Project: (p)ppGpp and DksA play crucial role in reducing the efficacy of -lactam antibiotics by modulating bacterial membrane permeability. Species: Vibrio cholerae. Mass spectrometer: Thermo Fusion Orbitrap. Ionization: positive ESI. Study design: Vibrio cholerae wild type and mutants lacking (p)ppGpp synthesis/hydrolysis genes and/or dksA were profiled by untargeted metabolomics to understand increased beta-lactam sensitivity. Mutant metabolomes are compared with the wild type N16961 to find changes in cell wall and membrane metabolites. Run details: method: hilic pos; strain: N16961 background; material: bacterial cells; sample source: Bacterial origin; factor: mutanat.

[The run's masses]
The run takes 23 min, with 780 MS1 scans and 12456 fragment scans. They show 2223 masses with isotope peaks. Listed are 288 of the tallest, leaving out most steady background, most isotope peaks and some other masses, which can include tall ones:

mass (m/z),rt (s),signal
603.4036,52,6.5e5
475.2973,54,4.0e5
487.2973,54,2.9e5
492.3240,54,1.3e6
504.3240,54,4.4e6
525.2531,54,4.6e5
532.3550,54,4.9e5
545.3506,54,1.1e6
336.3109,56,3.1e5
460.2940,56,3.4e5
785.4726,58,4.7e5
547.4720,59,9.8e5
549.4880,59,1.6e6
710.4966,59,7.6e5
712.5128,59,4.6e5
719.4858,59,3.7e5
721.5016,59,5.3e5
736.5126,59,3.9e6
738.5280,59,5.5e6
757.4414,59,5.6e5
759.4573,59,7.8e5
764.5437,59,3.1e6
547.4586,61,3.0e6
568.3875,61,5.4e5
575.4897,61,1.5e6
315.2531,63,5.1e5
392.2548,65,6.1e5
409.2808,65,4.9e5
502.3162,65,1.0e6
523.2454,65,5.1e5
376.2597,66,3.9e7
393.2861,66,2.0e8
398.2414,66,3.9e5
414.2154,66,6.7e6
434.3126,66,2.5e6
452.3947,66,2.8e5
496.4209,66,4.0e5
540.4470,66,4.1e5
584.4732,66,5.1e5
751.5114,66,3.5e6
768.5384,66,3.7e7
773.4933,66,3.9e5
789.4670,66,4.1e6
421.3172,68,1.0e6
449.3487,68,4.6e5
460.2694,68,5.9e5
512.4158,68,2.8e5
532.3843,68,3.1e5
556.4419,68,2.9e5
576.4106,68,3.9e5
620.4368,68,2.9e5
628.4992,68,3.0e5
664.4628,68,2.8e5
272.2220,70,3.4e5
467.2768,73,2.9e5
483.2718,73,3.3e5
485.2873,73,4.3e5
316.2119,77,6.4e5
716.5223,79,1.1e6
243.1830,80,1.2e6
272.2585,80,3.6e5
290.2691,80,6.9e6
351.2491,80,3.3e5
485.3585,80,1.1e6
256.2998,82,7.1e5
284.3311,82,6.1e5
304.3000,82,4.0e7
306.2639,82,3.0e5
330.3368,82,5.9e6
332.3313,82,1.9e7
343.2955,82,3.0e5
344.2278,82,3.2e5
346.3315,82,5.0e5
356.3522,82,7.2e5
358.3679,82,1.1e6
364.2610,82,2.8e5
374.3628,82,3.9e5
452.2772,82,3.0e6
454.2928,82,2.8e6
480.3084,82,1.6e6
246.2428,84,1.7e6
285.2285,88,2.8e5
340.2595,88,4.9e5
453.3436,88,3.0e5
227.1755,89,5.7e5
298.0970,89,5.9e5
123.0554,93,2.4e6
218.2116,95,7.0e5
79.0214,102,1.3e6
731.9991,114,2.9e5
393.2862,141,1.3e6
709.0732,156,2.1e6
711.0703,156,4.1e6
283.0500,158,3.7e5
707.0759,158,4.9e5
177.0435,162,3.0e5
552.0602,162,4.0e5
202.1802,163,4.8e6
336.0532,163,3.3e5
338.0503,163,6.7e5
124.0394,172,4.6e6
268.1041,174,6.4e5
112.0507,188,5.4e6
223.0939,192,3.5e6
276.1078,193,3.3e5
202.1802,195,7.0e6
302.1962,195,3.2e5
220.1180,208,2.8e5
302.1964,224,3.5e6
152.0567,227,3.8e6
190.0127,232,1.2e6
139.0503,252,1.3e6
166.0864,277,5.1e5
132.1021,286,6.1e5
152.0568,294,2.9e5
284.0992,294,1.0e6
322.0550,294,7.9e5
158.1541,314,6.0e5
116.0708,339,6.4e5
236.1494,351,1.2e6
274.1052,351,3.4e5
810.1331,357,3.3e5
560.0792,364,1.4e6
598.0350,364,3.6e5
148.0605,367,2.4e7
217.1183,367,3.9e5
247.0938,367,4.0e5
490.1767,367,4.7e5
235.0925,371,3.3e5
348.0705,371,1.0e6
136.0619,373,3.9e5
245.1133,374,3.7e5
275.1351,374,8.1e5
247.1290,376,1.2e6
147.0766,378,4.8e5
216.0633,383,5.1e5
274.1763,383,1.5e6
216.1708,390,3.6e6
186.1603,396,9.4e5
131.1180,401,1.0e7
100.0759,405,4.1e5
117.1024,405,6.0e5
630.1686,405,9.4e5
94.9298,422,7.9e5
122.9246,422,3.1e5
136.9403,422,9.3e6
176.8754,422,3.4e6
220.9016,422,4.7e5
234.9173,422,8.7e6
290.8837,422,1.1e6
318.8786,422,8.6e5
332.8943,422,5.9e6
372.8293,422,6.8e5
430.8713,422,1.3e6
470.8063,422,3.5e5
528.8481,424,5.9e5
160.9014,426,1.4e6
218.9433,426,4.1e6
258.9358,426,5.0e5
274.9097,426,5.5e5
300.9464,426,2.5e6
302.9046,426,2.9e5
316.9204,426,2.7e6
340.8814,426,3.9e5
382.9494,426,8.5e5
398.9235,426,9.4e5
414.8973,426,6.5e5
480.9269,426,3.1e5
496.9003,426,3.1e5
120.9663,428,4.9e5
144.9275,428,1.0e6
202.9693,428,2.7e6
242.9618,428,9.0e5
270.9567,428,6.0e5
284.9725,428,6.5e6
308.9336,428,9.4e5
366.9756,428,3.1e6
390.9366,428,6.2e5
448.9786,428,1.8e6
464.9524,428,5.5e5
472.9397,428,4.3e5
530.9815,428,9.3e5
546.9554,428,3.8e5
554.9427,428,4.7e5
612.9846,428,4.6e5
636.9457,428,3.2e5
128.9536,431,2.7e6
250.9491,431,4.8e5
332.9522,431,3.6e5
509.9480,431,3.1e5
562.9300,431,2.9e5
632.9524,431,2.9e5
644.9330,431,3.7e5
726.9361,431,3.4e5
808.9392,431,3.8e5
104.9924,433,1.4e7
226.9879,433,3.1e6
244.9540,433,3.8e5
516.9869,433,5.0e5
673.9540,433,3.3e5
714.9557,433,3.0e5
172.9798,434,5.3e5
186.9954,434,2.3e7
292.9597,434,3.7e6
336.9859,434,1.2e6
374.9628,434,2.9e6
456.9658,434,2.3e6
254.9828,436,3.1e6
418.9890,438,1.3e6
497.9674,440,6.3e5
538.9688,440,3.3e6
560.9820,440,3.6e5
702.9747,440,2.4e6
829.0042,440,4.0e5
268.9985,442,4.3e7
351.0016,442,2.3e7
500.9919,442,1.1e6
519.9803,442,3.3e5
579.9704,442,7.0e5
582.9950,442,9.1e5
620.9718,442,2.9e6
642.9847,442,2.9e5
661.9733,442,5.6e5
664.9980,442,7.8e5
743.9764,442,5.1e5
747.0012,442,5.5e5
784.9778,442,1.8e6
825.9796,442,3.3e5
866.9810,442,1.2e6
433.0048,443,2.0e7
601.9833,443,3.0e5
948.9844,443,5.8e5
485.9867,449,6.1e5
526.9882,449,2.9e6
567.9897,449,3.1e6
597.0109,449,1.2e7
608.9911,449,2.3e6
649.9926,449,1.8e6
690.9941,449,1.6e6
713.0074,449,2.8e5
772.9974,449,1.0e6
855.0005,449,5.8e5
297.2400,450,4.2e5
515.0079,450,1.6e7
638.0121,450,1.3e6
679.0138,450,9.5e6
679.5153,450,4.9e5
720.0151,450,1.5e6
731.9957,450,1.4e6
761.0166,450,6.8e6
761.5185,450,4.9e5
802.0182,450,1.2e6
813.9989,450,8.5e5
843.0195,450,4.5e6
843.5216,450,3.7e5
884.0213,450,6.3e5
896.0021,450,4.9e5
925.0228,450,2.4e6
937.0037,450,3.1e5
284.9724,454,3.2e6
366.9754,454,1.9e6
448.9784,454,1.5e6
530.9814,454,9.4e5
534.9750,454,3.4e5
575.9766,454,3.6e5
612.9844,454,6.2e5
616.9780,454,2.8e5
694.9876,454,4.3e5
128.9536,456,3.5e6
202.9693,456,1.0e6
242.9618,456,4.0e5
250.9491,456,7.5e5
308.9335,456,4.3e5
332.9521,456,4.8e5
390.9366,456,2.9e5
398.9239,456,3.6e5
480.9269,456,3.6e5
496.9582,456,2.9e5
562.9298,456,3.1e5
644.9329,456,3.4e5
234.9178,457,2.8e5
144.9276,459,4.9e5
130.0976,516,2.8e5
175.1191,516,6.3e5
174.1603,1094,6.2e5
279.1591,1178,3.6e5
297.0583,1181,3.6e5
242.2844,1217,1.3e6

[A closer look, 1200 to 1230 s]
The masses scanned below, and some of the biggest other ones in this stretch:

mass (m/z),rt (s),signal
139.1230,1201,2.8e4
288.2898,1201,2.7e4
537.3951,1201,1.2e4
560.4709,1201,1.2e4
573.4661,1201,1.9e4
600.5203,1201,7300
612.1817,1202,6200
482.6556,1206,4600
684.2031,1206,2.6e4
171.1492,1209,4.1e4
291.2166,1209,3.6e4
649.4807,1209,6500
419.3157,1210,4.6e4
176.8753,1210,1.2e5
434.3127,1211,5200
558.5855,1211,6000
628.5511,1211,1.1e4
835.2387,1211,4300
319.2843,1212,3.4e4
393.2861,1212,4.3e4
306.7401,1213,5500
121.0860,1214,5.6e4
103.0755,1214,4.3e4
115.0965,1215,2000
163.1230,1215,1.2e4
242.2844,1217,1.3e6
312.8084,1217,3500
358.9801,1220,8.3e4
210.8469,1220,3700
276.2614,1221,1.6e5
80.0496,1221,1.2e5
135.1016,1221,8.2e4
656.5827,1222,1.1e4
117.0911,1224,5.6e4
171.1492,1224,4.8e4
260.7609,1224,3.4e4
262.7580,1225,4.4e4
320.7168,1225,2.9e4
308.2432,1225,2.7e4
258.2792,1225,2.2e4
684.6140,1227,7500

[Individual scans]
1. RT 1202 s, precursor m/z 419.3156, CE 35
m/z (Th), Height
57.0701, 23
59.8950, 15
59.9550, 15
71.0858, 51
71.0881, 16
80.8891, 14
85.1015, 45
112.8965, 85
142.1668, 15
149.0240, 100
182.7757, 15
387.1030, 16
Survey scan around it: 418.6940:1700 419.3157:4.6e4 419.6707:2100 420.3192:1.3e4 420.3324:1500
Tentatively Diisononyl phthalate, CC(C)CCCCCCOC(=O)c1ccccc1C(=O)OCCCCCCC(C)C or a related isomer (C26H42O4, [M+H]+). Likely class: Benzene and substituted derivatives. A better scan would help confirm this.
Annotated peaks:
- 149.0240: C8H5O3+
- 85.1015: C6H13+
- 71.0858: C5H11+
- 57.0701: C4H9+

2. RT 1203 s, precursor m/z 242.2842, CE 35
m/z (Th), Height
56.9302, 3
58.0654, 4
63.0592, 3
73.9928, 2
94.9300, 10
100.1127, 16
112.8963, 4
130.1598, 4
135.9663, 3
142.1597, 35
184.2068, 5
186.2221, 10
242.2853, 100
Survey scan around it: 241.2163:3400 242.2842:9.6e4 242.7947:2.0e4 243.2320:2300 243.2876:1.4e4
Likely Tetrabutylammonium, CCCC[N+](CCCC)(CCCC)CCCC (C16H36N, [M]+). Likely class: Organonitrogen compounds.
Ranked candidates for C16H36N [M]+:
- 0.88 Tetrabutylammonium, CCCC[N+](CCCC)(CCCC)CCCC
- 0.12 not listed
Annotated peaks:
- 242.2853: C16H36N+ (precursor)
- 186.2221: C12H28N+ (C4H8 lost)
- 184.2068: C12H26N+ (C4H10 lost)
- 142.1597: C9H20N+ (C7H16 lost)
- 130.1598: C8H20N+ (C8H16 lost)
- 100.1127: C6H14N+ (C10H22 lost)
- 58.0654: C3H8N+ (C13H28 lost)

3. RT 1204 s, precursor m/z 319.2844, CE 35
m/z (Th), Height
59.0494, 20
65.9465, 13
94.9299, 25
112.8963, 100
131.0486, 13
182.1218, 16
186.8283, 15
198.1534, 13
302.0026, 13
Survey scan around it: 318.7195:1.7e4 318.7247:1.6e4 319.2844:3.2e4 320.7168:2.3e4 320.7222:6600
Best ion formula, uncertain: C18H39O4+. Another ion of the same compound would help confirm this. Some main peaks are unassigned, so the spectrum may be mixed. The spectrum may be mixed.

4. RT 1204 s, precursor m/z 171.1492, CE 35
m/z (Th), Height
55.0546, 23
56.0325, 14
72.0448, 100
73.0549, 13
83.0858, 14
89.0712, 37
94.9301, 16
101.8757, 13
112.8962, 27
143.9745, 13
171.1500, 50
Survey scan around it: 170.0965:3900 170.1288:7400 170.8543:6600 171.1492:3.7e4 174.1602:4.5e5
[M+H]+ of C9H18N2O; best candidate, uncertain: 3-Cyclohexyl-1,1-dimethylurea, CN(C)C(=O)NC1CCCCC1.
Ranked candidates for C9H18N2O [M+H]+:
- 0.59 3-Cyclohexyl-1,1-dimethylurea, CN(C)C(=O)NC1CCCCC1
- 0.05 N,N,4,4,6-pentamethyl-5,6-dihydro-1,3-oxazin-2-amine, CC1CC(C)(C)N=C(N(C)C)O1
- 0.36 not listed
Annotated peaks:
- 171.1500: C9H19N2O+ (precursor)
- 89.0712: C3H9N2O+ (C6H10 lost)
- 83.0858: C6H11+ (C3H8N2O lost)
- 72.0448: C3H6NO+ (C6H13N lost)
- 55.0546: C4H7+ (C5H12N2O lost)

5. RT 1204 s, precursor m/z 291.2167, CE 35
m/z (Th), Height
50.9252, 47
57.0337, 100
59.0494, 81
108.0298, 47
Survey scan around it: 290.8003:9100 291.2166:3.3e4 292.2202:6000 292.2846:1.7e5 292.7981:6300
Best ion formula, uncertain: C15H31O5+.
Ranked candidates:
- 0.07 2-[2-[2-(2-prop-2-enoxypropoxy)propoxy]propoxy]propan-1-ol, C=CCOC(C)COC(C)COC(C)COC(C)CO as [M+H]+
- 0.03 PPG (5), CC(O)COC(C)COC(C)COC(C)COC(C)CO as [M+H-H2O]+
- 0.90 not listed
Annotated peaks:
- 59.0494: C3H7O+
- 57.0337: C3H5O+

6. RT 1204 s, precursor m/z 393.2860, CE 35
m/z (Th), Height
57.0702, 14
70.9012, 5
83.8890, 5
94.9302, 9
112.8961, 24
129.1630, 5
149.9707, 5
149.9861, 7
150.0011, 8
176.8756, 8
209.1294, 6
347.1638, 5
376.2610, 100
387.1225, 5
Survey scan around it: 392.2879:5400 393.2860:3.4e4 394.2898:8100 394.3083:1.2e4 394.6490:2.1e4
Best ion formula, uncertain: C21H37N4O3+. A better scan would help confirm this.
Annotated peaks:
- 376.2610: C21H34N3O3+ (NH3 lost)
- 209.1294: C11H17N2O2+ (C10H20N2O lost)
- 57.0702: C4H9+

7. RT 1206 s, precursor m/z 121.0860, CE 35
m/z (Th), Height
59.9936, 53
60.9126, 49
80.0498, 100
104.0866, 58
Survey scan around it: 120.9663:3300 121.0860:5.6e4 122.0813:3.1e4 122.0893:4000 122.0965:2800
Best ion formula, uncertain: C5H13O3+. Some main peaks are unassigned, so the spectrum may be mixed.

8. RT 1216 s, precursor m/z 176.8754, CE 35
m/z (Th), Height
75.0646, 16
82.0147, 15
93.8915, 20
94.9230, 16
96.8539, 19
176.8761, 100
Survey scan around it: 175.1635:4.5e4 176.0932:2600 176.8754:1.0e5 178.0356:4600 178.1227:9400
Reads as inorganic or metal-containing ion.

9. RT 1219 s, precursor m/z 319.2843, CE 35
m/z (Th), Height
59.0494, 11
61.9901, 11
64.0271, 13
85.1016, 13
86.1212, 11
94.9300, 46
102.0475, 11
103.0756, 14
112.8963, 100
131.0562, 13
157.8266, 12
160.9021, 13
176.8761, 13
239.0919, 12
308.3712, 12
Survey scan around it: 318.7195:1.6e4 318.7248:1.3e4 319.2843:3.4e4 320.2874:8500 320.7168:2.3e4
Best ion formula, uncertain: C18H39O4+. Another ion of the same compound would help confirm this. Some main peaks are unassigned, so the spectrum may be mixed.

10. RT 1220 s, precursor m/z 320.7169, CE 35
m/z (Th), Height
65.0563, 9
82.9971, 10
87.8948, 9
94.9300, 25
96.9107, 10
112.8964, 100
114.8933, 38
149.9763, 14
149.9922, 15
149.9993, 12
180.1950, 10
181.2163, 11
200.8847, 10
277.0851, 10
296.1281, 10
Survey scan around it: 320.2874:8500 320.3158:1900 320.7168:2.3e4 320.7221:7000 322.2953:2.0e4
Reads as inorganic or metal-containing ion.

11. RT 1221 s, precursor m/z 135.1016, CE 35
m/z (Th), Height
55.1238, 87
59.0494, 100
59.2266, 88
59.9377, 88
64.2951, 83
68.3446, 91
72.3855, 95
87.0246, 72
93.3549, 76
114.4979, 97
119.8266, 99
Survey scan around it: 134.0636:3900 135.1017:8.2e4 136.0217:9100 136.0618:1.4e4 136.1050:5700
Ion C6H15O3+, likely [M+H]+ of C6H14O3; structure open. Some main peaks are unassigned, so the spectrum may be mixed.

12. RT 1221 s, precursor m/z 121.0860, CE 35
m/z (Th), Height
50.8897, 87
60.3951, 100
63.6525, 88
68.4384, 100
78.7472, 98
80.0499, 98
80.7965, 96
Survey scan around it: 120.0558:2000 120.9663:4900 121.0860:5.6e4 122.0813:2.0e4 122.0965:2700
Best ion formula, uncertain: C5H13O3+. A better scan would help confirm this. Some main peaks are unassigned, so the spectrum may be mixed.

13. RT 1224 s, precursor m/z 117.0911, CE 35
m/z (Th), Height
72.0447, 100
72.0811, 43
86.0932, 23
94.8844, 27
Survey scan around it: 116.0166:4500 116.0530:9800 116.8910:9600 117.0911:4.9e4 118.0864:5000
Ion C6H13O2+, likely [M+H]+ of C6H12O2; structure open. Some main peaks are unassigned, so the spectrum may be mixed.

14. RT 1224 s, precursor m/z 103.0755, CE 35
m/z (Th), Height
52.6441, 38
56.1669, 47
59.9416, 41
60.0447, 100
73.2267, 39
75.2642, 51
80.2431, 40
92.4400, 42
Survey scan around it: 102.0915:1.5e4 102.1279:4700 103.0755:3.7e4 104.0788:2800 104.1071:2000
The ion is C5H11O2+. A better scan would help confirm this. Some main peaks are unassigned, so the spectrum may be mixed.

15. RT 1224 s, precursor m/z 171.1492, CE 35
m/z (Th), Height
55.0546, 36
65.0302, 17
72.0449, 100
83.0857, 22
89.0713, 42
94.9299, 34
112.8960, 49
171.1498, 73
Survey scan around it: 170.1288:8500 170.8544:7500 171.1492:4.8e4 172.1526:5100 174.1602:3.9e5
[M+H]+ of C9H18N2O; best candidate, uncertain: 3-Cyclohexyl-1,1-dimethylurea, CN(C)C(=O)NC1CCCCC1.
Ranked candidates for C9H18N2O [M+H]+:
- 0.60 3-Cyclohexyl-1,1-dimethylurea, CN(C)C(=O)NC1CCCCC1
- 0.05 N,N,4,4,6-pentamethyl-5,6-dihydro-1,3-oxazin-2-amine, CC1CC(C)(C)N=C(N(C)C)O1
- 0.35 not listed
Annotated peaks:
- 171.1498: C9H19N2O+ (precursor)
- 89.0713: C3H9N2O+ (C6H10 lost)
- 83.0857: C6H11+ (C3H8N2O lost)
- 72.0449: C3H6NO+ (C6H13N lost)
- 55.0546: C4H7+ (C5H12N2O lost)

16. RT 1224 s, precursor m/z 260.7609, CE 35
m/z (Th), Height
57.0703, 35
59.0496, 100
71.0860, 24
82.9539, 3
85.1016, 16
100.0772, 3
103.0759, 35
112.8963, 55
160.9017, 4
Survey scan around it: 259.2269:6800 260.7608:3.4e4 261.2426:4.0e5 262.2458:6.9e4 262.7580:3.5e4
No formula scored well. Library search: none. The spectrum may be mixed.

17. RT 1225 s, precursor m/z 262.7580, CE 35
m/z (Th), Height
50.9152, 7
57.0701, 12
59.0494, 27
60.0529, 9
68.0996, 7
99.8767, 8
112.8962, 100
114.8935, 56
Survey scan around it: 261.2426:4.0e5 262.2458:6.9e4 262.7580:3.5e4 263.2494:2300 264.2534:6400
Reads as inorganic or metal-containing ion. A better scan would help confirm this. The spectrum may be mixed.

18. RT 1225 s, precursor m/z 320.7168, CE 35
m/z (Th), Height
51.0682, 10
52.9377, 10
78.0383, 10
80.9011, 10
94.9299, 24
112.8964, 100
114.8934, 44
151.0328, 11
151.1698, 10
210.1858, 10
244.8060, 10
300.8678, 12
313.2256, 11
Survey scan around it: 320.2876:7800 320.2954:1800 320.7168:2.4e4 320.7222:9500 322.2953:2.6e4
Reads as inorganic or metal-containing ion. A better scan would help confirm this.

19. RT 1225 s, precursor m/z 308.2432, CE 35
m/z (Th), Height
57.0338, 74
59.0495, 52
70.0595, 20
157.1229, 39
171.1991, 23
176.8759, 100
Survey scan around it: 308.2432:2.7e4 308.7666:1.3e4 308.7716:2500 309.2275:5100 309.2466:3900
Best ion formula, uncertain: C15H34NO5+.
Annotated peaks:
- 157.1229: C9H17O2+
- 59.0495: C3H7O+
- 57.0338: C3H5O+

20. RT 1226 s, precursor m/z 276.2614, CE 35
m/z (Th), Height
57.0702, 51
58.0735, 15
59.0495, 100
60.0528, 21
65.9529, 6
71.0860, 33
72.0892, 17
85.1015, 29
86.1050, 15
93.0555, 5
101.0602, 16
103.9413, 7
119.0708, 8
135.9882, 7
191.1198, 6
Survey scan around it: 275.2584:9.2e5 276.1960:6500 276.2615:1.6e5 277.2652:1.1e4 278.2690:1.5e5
Ion C16H35O3+, likely [M+H]+ of C16H34O3; structure open. The selected precursor is its M+1 isotope peak.

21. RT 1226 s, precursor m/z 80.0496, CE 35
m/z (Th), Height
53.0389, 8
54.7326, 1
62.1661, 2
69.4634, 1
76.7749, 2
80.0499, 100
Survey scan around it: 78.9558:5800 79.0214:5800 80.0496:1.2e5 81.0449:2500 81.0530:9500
The ion is C5H6N+. A better scan would help confirm this.
Annotated peaks:
- 80.0499: C5H6N+ (precursor)
- 53.0389: C4H5+ (HCN lost)

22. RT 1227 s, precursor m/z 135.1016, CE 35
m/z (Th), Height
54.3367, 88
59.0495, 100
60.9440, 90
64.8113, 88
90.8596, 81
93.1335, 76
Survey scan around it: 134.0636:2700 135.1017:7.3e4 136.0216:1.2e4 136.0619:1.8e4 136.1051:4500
Ion C6H15O3+, likely [M+H]+ of C6H14O3; structure open. Some main peaks are unassigned, so the spectrum may be mixed.

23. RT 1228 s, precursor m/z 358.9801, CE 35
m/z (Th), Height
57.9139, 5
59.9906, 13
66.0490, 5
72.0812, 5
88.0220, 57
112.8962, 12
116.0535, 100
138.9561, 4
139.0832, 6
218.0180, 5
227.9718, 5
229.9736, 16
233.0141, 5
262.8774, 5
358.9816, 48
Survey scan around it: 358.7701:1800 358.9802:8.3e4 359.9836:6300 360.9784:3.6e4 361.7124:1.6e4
Reads as aluminium adduct ion (AlC15H8O7S+).

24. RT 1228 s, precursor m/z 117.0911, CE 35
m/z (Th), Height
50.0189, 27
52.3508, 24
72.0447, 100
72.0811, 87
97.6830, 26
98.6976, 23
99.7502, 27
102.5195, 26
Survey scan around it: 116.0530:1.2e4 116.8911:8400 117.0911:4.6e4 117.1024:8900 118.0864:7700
Ion C6H13O2+, likely [M+H]+ of C6H12O2; structure open. Some main peaks are unassigned, so the spectrum may be mixed.

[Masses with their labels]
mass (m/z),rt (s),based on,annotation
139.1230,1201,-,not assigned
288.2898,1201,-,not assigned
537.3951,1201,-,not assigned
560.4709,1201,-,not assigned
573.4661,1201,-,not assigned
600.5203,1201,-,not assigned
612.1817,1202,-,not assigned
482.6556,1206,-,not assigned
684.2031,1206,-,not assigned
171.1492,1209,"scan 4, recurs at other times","tentatively 3-Cyclohexyl-1,1-dimethylurea, C9H18N2O [M+H]+ (perhaps background, or a peak's tail)"
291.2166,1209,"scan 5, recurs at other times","tentatively C15H31O5+ (perhaps background, or a peak's tail)"
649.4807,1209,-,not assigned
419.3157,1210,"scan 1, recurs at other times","tentatively Diisononyl phthalate or an isomer, C26H42O4 [M+H]+, usually a lab contaminant (perhaps background, or a peak's tail)"
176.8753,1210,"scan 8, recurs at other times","probably an inorganic or metal-containing ion (perhaps background, or a peak's tail)"
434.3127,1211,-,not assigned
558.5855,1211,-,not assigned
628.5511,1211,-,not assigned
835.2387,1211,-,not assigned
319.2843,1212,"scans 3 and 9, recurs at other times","tentatively C18H39O4+ (the spectrum may be mixed) (perhaps background, or a peak's tail)"
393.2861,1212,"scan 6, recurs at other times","tentatively C21H37N4O3+ (perhaps background, or a peak's tail)"
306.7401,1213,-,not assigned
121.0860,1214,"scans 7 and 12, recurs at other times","tentatively C5H13O3+ (the spectrum may be mixed) (perhaps background, or a peak's tail)"
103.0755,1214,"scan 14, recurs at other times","probably C5H11O2+ (the spectrum may be mixed) (perhaps background, or a peak's tail)"
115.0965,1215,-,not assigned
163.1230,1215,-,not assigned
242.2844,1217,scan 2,"likely Tetrabutylammonium, C16H36N [M]+, usually a lab contaminant"
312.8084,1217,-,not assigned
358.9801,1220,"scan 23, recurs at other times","probably an aluminium adduct ion (perhaps background, or a peak's tail)"
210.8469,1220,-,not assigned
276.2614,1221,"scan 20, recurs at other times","perhaps an isotope peak of C16H35O3+ (perhaps background, or a peak's tail)"
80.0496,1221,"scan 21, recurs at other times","probably C5H6N+ (perhaps background, or a peak's tail)"
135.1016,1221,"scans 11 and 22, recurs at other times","probably C6H14O3 [M+H]+ (the spectrum may be mixed) (perhaps background, or a peak's tail)"
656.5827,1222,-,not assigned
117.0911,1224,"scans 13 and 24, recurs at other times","probably C6H12O2 [M+H]+ (the spectrum may be mixed) (perhaps background, or a peak's tail)"
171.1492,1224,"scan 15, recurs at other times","tentatively 3-Cyclohexyl-1,1-dimethylurea, C9H18N2O [M+H]+ (perhaps background, or a peak's tail)"
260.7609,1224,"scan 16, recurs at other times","not assigned (perhaps background, or a peak's tail)"
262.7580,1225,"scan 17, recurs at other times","probably an inorganic or metal-containing ion (perhaps background, or a peak's tail)"
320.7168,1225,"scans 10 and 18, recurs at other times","probably an inorganic or metal-containing ion (perhaps background, or a peak's tail)"
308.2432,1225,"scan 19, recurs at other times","tentatively C15H34NO5+ (perhaps background, or a peak's tail)"
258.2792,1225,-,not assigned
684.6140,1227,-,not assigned